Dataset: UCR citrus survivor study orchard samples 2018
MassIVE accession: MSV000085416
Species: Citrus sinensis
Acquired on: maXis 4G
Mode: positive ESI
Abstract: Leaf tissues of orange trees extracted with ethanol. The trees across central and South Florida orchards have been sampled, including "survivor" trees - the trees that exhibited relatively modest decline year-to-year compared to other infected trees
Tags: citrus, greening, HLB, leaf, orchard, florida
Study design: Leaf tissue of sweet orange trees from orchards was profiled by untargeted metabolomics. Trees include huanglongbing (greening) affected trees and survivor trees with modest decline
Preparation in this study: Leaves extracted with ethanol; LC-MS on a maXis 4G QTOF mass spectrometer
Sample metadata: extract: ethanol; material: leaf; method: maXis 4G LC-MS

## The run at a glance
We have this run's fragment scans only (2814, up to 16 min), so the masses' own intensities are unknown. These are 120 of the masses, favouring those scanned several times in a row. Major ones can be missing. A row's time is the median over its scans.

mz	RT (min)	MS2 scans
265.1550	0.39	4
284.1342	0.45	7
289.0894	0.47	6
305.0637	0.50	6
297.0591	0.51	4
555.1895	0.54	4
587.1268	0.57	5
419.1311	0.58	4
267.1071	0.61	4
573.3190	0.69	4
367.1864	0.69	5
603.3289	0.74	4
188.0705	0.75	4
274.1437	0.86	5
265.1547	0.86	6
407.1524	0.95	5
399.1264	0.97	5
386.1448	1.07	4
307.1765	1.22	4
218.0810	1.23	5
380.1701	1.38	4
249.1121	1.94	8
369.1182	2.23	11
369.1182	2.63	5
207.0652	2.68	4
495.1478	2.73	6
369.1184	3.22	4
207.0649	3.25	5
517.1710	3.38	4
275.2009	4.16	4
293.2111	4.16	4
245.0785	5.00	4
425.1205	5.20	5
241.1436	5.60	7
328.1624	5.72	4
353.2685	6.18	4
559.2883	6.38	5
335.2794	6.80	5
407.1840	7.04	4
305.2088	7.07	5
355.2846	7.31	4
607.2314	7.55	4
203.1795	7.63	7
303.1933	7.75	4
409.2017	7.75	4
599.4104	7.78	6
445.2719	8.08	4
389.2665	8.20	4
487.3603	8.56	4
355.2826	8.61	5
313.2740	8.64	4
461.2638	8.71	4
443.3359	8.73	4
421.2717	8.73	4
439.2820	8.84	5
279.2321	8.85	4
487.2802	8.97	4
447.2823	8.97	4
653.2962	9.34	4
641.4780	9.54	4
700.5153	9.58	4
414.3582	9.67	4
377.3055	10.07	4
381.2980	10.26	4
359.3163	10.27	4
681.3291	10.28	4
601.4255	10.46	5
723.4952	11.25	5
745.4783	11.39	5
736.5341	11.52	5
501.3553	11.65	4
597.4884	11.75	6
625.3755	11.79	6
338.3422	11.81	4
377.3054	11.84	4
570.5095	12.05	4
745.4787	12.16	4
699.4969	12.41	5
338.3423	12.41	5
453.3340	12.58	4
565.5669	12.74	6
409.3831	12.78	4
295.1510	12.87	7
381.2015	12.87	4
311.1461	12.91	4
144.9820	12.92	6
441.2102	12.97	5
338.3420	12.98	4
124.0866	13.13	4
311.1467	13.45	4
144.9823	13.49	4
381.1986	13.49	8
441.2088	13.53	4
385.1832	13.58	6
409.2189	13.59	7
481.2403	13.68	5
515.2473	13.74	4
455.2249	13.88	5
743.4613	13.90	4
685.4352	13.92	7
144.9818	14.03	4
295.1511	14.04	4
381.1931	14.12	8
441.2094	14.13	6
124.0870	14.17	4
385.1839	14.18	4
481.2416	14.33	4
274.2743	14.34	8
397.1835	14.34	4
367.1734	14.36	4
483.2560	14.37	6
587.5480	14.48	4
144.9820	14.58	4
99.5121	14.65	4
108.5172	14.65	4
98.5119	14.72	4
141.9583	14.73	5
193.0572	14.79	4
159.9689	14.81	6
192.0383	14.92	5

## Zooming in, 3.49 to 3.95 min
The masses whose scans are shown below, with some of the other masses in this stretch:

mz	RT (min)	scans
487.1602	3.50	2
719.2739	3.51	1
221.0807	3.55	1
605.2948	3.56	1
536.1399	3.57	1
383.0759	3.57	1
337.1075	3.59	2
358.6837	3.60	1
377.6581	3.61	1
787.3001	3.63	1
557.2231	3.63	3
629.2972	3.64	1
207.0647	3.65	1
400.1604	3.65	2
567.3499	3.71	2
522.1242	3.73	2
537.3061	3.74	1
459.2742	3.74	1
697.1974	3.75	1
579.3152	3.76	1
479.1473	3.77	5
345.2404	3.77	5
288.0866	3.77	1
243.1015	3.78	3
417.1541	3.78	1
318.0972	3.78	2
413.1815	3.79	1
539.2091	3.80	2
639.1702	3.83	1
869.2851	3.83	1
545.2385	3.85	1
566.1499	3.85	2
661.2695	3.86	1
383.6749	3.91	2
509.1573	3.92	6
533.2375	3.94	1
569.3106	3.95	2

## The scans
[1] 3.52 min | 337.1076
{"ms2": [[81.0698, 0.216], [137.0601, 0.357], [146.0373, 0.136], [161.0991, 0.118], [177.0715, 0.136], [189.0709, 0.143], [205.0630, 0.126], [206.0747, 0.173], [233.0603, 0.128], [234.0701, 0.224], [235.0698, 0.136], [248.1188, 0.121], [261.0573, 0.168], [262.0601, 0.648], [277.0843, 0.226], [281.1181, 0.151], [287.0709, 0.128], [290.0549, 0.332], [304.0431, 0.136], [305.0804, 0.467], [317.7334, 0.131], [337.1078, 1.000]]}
Tentative composition C20H17O5+.

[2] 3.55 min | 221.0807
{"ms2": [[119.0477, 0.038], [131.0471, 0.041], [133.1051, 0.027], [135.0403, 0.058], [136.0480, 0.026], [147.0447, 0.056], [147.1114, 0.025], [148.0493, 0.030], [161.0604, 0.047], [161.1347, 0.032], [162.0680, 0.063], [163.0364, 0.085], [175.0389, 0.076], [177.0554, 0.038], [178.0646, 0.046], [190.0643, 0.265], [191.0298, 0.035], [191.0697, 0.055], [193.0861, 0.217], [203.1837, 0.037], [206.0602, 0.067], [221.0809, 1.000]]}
Composition C12H13O4+; not identified further. This scan alone may not settle the call.

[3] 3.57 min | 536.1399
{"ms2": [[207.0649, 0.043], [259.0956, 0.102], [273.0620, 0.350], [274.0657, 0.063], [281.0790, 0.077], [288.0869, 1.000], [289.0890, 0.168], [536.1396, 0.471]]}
Tentative composition C24H26NO13+. Estimated probability 0.82.
Annotated peaks: 536.1396 C24H26NO13+ precursor; 288.0869 C15H14NO5+; 273.0620 C14H11NO5+•; 259.0956 C15H15O4+; 207.0649 C11H11O4+

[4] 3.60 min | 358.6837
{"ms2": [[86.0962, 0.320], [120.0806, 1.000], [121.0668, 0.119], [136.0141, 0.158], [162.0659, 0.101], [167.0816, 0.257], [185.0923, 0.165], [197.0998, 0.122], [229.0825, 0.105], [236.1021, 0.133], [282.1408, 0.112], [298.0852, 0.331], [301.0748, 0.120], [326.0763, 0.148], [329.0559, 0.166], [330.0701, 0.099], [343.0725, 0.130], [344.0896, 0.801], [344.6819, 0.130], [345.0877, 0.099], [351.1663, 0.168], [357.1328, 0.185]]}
Small ions: 120.0806 C8H10N+, 86.0962 C5H12N+. Possible markers: 120.0806 (phenylalanine immonium), 86.0962 (leucine or isoleucine immonium).

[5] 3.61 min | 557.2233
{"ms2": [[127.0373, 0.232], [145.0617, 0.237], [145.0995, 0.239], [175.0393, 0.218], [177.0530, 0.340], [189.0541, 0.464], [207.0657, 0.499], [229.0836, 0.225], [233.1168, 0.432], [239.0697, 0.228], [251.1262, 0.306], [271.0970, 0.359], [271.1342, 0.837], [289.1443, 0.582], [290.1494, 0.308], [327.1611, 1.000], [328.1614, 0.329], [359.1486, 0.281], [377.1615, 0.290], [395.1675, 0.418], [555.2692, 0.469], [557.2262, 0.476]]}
Mass differences fit C12H20O10 to 233.1168.

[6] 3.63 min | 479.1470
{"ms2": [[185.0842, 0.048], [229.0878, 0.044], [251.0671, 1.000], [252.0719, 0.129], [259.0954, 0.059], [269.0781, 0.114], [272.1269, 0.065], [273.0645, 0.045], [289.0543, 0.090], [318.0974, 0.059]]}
Composition C28H24NaO6+; not identified further. This scan alone may not settle the call. Estimated probability 0.97.
Annotated peaks: 269.0781 C14H14NaO4+; 259.0954 C15H15O4+; 251.0671 C14H12NaO3+

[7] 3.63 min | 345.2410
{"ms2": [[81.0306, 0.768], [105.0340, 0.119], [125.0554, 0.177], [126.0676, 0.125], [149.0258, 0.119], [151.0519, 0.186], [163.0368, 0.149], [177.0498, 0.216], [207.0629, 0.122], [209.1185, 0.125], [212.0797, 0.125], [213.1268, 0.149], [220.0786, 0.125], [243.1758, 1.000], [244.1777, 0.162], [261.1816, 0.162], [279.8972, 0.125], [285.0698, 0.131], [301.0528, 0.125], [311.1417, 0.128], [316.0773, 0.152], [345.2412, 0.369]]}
Tentative composition C20H34NaO3+. This scan alone may not settle the call.

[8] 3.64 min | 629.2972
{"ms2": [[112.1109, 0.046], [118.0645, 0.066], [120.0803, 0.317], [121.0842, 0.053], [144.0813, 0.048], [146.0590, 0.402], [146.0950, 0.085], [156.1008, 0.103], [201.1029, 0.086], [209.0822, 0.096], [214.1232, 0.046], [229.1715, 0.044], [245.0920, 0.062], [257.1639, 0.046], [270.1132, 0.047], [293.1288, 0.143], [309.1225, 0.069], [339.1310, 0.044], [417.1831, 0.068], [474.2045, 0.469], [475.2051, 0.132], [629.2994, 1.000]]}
Tentative composition C35H41N4O7+. Estimated probability 0.71.
Annotated peaks: 629.2994 C35H41N4O7+ precursor; 474.2045 C32H28NO3+; 417.1831 C30H25O2+; 309.1225 C18H17N2O3+; 293.1288 C18H17N2O2+; 270.1132 C16H16NO3+; 257.1639 C16H21N2O+; 245.0920 C13H13N2O3+; 214.1232 C14H16NO+; 209.0822 C12H9N4+; 156.1008 C8H14NO2+; 146.0590 C9H8NO+; 144.0813 C10H10N+; 120.0803 C8H10N+; 118.0645 C8H8N+; 112.1109 C7H14N+

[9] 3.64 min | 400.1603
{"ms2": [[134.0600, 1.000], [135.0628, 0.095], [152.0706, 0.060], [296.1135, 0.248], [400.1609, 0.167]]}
Tentative composition C18H26NO9+. Estimated probability 0.58.
Annotated peaks: 400.1609 C18H26NO9+ precursor; 296.1135 C14H18NO6+ loss of C4H8O3; 152.0706 C8H10NO2+; 134.0600 C8H8NO+

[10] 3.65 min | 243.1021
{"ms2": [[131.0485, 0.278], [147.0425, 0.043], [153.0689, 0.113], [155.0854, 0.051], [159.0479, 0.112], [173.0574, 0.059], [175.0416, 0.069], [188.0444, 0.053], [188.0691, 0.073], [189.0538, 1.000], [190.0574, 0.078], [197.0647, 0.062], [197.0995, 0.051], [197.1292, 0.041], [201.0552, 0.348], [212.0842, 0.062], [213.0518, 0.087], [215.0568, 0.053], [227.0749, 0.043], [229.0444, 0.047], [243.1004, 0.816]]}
Composition C15H15O3+; not identified further. This scan alone may not settle the call. Estimated probability 0.96.
Annotated peaks: 243.1004 C15H15O3+ precursor; 201.0552 C12H9O3+ loss of C3H6; 189.0538 C11H9O3+ loss of C4H6; 155.0854 C12H11+ loss of C3H4O3; 153.0689 C12H9+ loss of C3H6O3; 131.0485 C9H7O+ loss of C6H8O2

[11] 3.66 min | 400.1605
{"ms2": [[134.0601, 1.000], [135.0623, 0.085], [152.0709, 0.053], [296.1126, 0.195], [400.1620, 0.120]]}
Tentative composition C18H26NO9+. Estimated probability 0.58.
Annotated peaks: 400.1620 C18H26NO9+ precursor; 296.1126 C14H18NO6+ loss of C4H8O3; 152.0709 C8H10NO2+; 134.0601 C8H8NO+
Candidates for C18H25NO9 [M+H]+, with the chance of each: CNc1ccccc1C(=O)OCC1OC(OC(C)(C)C(=O)O)C(O)C(O)C1O (in silico) (0.11); something else (0.89)

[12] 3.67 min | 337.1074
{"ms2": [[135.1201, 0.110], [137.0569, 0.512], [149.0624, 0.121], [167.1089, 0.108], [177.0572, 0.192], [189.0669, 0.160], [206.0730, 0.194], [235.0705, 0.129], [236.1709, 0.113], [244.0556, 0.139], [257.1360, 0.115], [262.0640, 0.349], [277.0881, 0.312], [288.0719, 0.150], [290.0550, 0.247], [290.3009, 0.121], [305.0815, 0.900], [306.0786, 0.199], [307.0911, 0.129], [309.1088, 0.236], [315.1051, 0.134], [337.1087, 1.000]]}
Mass differences fit CH4O to 305.0815.

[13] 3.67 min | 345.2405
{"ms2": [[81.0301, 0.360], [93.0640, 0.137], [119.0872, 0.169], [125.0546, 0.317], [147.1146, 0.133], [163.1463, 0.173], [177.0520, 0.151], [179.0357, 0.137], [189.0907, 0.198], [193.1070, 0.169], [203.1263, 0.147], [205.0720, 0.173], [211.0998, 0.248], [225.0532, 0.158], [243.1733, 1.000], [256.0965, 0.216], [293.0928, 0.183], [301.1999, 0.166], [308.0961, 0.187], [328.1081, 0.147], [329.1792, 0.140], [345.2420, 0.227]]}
Tentative composition C20H34NaO3+. Much of the strong signal is not assigned to this ion.

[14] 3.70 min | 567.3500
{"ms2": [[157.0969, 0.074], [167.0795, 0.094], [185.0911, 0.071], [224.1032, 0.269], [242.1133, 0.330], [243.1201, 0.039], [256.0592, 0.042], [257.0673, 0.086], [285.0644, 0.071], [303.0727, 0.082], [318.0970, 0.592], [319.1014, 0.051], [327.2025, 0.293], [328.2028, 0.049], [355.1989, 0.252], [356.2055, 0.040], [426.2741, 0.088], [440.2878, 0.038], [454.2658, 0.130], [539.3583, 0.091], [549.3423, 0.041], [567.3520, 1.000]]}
C27H47N6O7+; most likely C27H46N6O7 as [M+H]+. No structure assigned. Estimated probability 0.80. Likely class: Carboxylic acids and derivatives.
Annotated peaks: 567.3520 C27H47N6O7+ precursor; 454.2658 C21H36N5O6+ loss of C6H11NO; 426.2741 C25H36N3O3+; 356.2055 C18H30NO6+; 355.1989 C18H29NO6+•; 327.2025 C15H27N4O4+; 303.0727 C13H11N4O5+; 257.0673 C12H9N4O3+; 256.0592 C14H10NO4+; 243.1201 C8H15N6O3+; 242.1133 C10H16N3O4+; 224.1032 C10H14N3O3+; 185.0911 C8H13N2O3+; 157.0969 C7H13N2O2+
Candidates for C27H46N6O7 [M+H]+, with the chance of each: Cyclo(glycylleucylvalylleucylprolylseryl), CC(C)CC1N=C(O)C(C(C)C)N=C(O)C(CC(C)C)N=C(O)CN=C(O)C(CO)N=C(O)C2CCCN2C1=O (0.21); something else (0.79)

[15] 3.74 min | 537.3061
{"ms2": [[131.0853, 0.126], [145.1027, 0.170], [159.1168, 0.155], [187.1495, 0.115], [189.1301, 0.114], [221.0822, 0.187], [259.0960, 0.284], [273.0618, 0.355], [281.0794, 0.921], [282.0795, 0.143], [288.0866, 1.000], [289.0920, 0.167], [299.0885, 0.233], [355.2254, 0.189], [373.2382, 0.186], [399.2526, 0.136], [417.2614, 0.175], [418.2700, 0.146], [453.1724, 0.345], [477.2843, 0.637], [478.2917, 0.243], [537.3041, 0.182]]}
Mass differences fit C2H4O2 to 477.2843. Small ions: 159.1168 C12H15+, 131.0853 C10H11+.

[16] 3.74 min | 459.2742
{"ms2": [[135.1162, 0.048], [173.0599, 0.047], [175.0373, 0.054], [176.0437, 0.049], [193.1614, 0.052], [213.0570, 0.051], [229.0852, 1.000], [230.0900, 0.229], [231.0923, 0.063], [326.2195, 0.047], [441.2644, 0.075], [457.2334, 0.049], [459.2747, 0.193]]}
Tentative composition C27H39O6+. This scan alone may not settle the call. Estimated probability 0.82.
Annotated peaks: 459.2747 C27H39O6+ precursor; 441.2644 C27H37O5+ loss of H2O; 229.0852 C14H13O3+; 173.0599 C11H9O2+; 135.1162 C10H15+

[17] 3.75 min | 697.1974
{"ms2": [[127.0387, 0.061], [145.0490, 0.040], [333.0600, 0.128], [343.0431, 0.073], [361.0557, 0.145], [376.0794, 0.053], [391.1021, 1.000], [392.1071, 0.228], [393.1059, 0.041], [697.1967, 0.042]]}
C31H37O18+; most likely C31H36O18 as [M+H]+. No structure assigned. Estimated probability 0.97.
Annotated peaks: 697.1967 C31H37O18+ precursor; 391.1021 C19H19O9+; 361.0557 C17H13O9+; 343.0431 C17H11O8+; 333.0600 C16H13O8+; 145.0490 C6H9O4+; 127.0387 C6H7O3+
Candidates for C31H36O18 [M+H]+, with the chance of each: COc1cc(-c2oc3c(OC)c(O)c(OC)c(OC)c3c(=O)c2OC2OC(COC(=O)CC(C)(O)CC(=O)O)C(O)C(O)C2O)ccc1O (0.26); something else (0.74)

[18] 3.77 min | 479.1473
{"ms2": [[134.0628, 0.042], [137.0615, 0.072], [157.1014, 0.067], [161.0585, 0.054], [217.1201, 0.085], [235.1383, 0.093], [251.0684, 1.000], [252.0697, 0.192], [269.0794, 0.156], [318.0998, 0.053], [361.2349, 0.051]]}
Composition C28H24NaO6+; not identified further. This scan alone may not settle the call. Estimated probability 0.95.
Annotated peaks: 269.0794 C16H13O4+; 251.0684 C14H12NaO3+; 161.0585 C10H9O2+; 157.1014 C12H13+

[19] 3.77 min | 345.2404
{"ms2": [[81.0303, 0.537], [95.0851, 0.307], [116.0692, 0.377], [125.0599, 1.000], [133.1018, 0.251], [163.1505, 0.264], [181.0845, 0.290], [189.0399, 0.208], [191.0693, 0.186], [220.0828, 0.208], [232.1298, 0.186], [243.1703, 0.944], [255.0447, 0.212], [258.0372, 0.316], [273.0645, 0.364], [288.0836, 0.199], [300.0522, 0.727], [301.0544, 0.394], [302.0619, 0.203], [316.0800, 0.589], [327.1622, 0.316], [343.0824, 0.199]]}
Tentative composition C20H34NaO3+. Much of the strong signal is not assigned to this ion.

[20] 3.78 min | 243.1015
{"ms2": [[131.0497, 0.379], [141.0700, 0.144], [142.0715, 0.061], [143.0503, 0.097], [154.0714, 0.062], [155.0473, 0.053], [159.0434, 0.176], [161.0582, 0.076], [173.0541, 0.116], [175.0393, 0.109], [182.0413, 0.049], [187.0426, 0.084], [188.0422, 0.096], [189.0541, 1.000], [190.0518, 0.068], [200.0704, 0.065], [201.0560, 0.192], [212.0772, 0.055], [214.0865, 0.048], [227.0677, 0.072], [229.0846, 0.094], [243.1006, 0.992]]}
Composition C15H15O3+; not identified further. This scan alone may not settle the call. Estimated probability 0.96.
Annotated peaks: 243.1006 C15H15O3+ precursor; 229.0846 C14H13O3+ loss of CH2; 189.0541 C11H9O3+ loss of C4H6; 175.0393 C10H7O3+ loss of C5H8; 159.0434 C10H7O2+ loss of C5H8O; 141.0700 C11H9+ loss of C4H6O3; 131.0497 C9H7O+ loss of C6H8O2

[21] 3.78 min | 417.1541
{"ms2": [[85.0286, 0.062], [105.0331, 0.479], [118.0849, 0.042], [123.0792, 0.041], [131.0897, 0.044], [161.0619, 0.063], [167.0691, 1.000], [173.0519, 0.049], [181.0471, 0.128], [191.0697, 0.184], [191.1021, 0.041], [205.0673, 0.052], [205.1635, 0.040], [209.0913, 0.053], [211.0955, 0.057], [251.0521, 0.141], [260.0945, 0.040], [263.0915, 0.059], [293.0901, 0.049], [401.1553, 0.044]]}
Tentative composition C22H25O8+. Estimated probability 0.63.
Annotated peaks: 263.0915 C14H15O5+ loss of C8H10O3; 211.0955 C11H15O4+; 191.0697 C11H11O3+; 167.0691 C9H11O3+; 123.0792 C8H11O+; 105.0331 C7H5O+; 85.0286 C4H5O2+

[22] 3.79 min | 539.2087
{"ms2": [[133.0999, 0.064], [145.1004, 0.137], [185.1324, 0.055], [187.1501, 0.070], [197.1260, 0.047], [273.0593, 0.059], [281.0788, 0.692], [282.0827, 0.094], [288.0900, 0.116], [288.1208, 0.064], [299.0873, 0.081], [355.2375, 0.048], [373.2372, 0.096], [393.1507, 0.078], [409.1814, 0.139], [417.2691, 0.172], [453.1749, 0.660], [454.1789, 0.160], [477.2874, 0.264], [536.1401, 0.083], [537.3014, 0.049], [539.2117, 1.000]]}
Mass differences fit C6H10O4 to 393.1507. Small ions: 145.1004 C11H13+.

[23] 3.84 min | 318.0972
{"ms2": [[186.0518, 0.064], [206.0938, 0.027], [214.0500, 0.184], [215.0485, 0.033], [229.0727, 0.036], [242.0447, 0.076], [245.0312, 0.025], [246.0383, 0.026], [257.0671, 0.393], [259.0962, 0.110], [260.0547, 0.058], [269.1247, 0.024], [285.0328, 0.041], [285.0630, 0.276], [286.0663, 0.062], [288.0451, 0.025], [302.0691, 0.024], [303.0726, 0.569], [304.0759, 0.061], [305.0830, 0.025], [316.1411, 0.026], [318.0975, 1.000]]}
Composition C16H16NO6+; not identified further. Estimated probability 1.00. Likely class: Quinolines and derivatives. Possibly formed in the source.
Annotated peaks: 318.0975 C16H16NO6+ precursor; 303.0726 C15H13NO6+•; 285.0630 C15H11NO5+•; 260.0547 C13H10NO5+ loss of C3H6O; 259.0962 C15H15O4+ loss of CHNO2; 257.0671 C14H11NO4+•; 246.0383 C12H8NO5+ loss of C4H8O; 242.0447 C13H8NO4+ loss of C3H8O2; 214.0500 C12H8NO3+ loss of C4H8O3; 186.0518 C8H10O5+•

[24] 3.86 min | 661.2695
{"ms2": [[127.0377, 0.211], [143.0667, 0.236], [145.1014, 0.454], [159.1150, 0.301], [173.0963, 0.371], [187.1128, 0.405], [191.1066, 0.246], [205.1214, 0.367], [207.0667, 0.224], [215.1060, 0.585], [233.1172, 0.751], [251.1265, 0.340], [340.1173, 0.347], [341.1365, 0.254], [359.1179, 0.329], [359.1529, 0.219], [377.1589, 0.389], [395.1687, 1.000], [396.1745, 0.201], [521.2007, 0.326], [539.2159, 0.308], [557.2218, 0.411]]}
Composition C30H45O16+; not identified further. Estimated probability 0.96.
Annotated peaks: 557.2218 C26H37O13+ loss of C4H8O3; 395.1687 C20H27O8+; 377.1589 C20H25O7+; 359.1529 C13H27O11+; 359.1179 C12H23O12+; 341.1365 C20H21O5+; 251.1265 C14H19O4+; 233.1172 C14H17O3+; 215.1060 C14H15O2+; 205.1214 C13H17O2+; 191.1066 C12H15O2+; 173.0963 C12H13O+; 145.1014 C11H13+

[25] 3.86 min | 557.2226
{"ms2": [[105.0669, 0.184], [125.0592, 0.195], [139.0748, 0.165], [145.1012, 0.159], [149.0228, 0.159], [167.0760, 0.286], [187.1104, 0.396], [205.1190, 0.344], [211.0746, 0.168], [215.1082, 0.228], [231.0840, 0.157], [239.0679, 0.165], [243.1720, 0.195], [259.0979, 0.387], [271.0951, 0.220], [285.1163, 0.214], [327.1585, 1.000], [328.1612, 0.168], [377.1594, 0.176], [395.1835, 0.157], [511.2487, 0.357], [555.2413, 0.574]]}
Mass differences fit C6H12O6 to 377.1594. Small ions: 145.1012 C11H13+.

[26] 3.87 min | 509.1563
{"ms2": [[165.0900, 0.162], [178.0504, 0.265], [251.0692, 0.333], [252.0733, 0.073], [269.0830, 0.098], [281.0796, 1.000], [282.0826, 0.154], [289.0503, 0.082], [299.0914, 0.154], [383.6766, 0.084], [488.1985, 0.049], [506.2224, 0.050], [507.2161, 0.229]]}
Tentative composition C29H26NaO7+. This ion alone may not settle the call. Estimated probability 0.54.
Annotated peaks: 299.0914 C17H15O5+; 281.0796 C17H13O4+; 251.0692 C16H11O3+; 165.0900 C10H13O2+

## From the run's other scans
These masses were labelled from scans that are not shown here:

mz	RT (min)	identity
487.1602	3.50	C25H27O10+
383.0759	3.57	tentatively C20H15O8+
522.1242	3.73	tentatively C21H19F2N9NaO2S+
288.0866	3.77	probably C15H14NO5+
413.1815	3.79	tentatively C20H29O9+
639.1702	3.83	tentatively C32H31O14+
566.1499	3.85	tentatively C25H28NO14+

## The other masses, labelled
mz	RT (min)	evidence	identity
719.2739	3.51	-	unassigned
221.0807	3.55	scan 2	probably C12H13O4+
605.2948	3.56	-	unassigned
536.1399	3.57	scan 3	tentatively C24H26NO13+
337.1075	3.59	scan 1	tentatively C20H17O5+
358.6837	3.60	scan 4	unassigned
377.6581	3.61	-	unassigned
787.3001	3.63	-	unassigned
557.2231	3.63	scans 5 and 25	unassigned
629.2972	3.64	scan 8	tentatively C35H41N4O7+
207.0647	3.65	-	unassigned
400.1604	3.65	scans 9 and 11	tentatively C18H26NO9+
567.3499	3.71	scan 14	probably C27H46N6O7 [M+H]+
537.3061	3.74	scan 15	unassigned
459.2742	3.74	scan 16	tentatively C27H39O6+
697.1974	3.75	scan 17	probably C31H36O18 [M+H]+
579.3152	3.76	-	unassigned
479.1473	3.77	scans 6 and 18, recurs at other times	probably C28H24NaO6+ (perhaps background, or a peak's tail)
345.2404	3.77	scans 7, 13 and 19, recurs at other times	tentatively C20H34NaO3+ (perhaps background, or a peak's tail)
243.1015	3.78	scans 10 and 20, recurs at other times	probably C15H15O3+ (perhaps background, or a peak's tail)
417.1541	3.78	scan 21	tentatively C22H25O8+
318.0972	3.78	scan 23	C16H16NO6+
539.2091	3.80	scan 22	unassigned
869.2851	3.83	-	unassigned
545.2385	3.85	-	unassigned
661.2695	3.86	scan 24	C30H45O16+
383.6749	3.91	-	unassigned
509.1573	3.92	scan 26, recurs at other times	tentatively C29H26NaO7+ (perhaps background, or a peak's tail)
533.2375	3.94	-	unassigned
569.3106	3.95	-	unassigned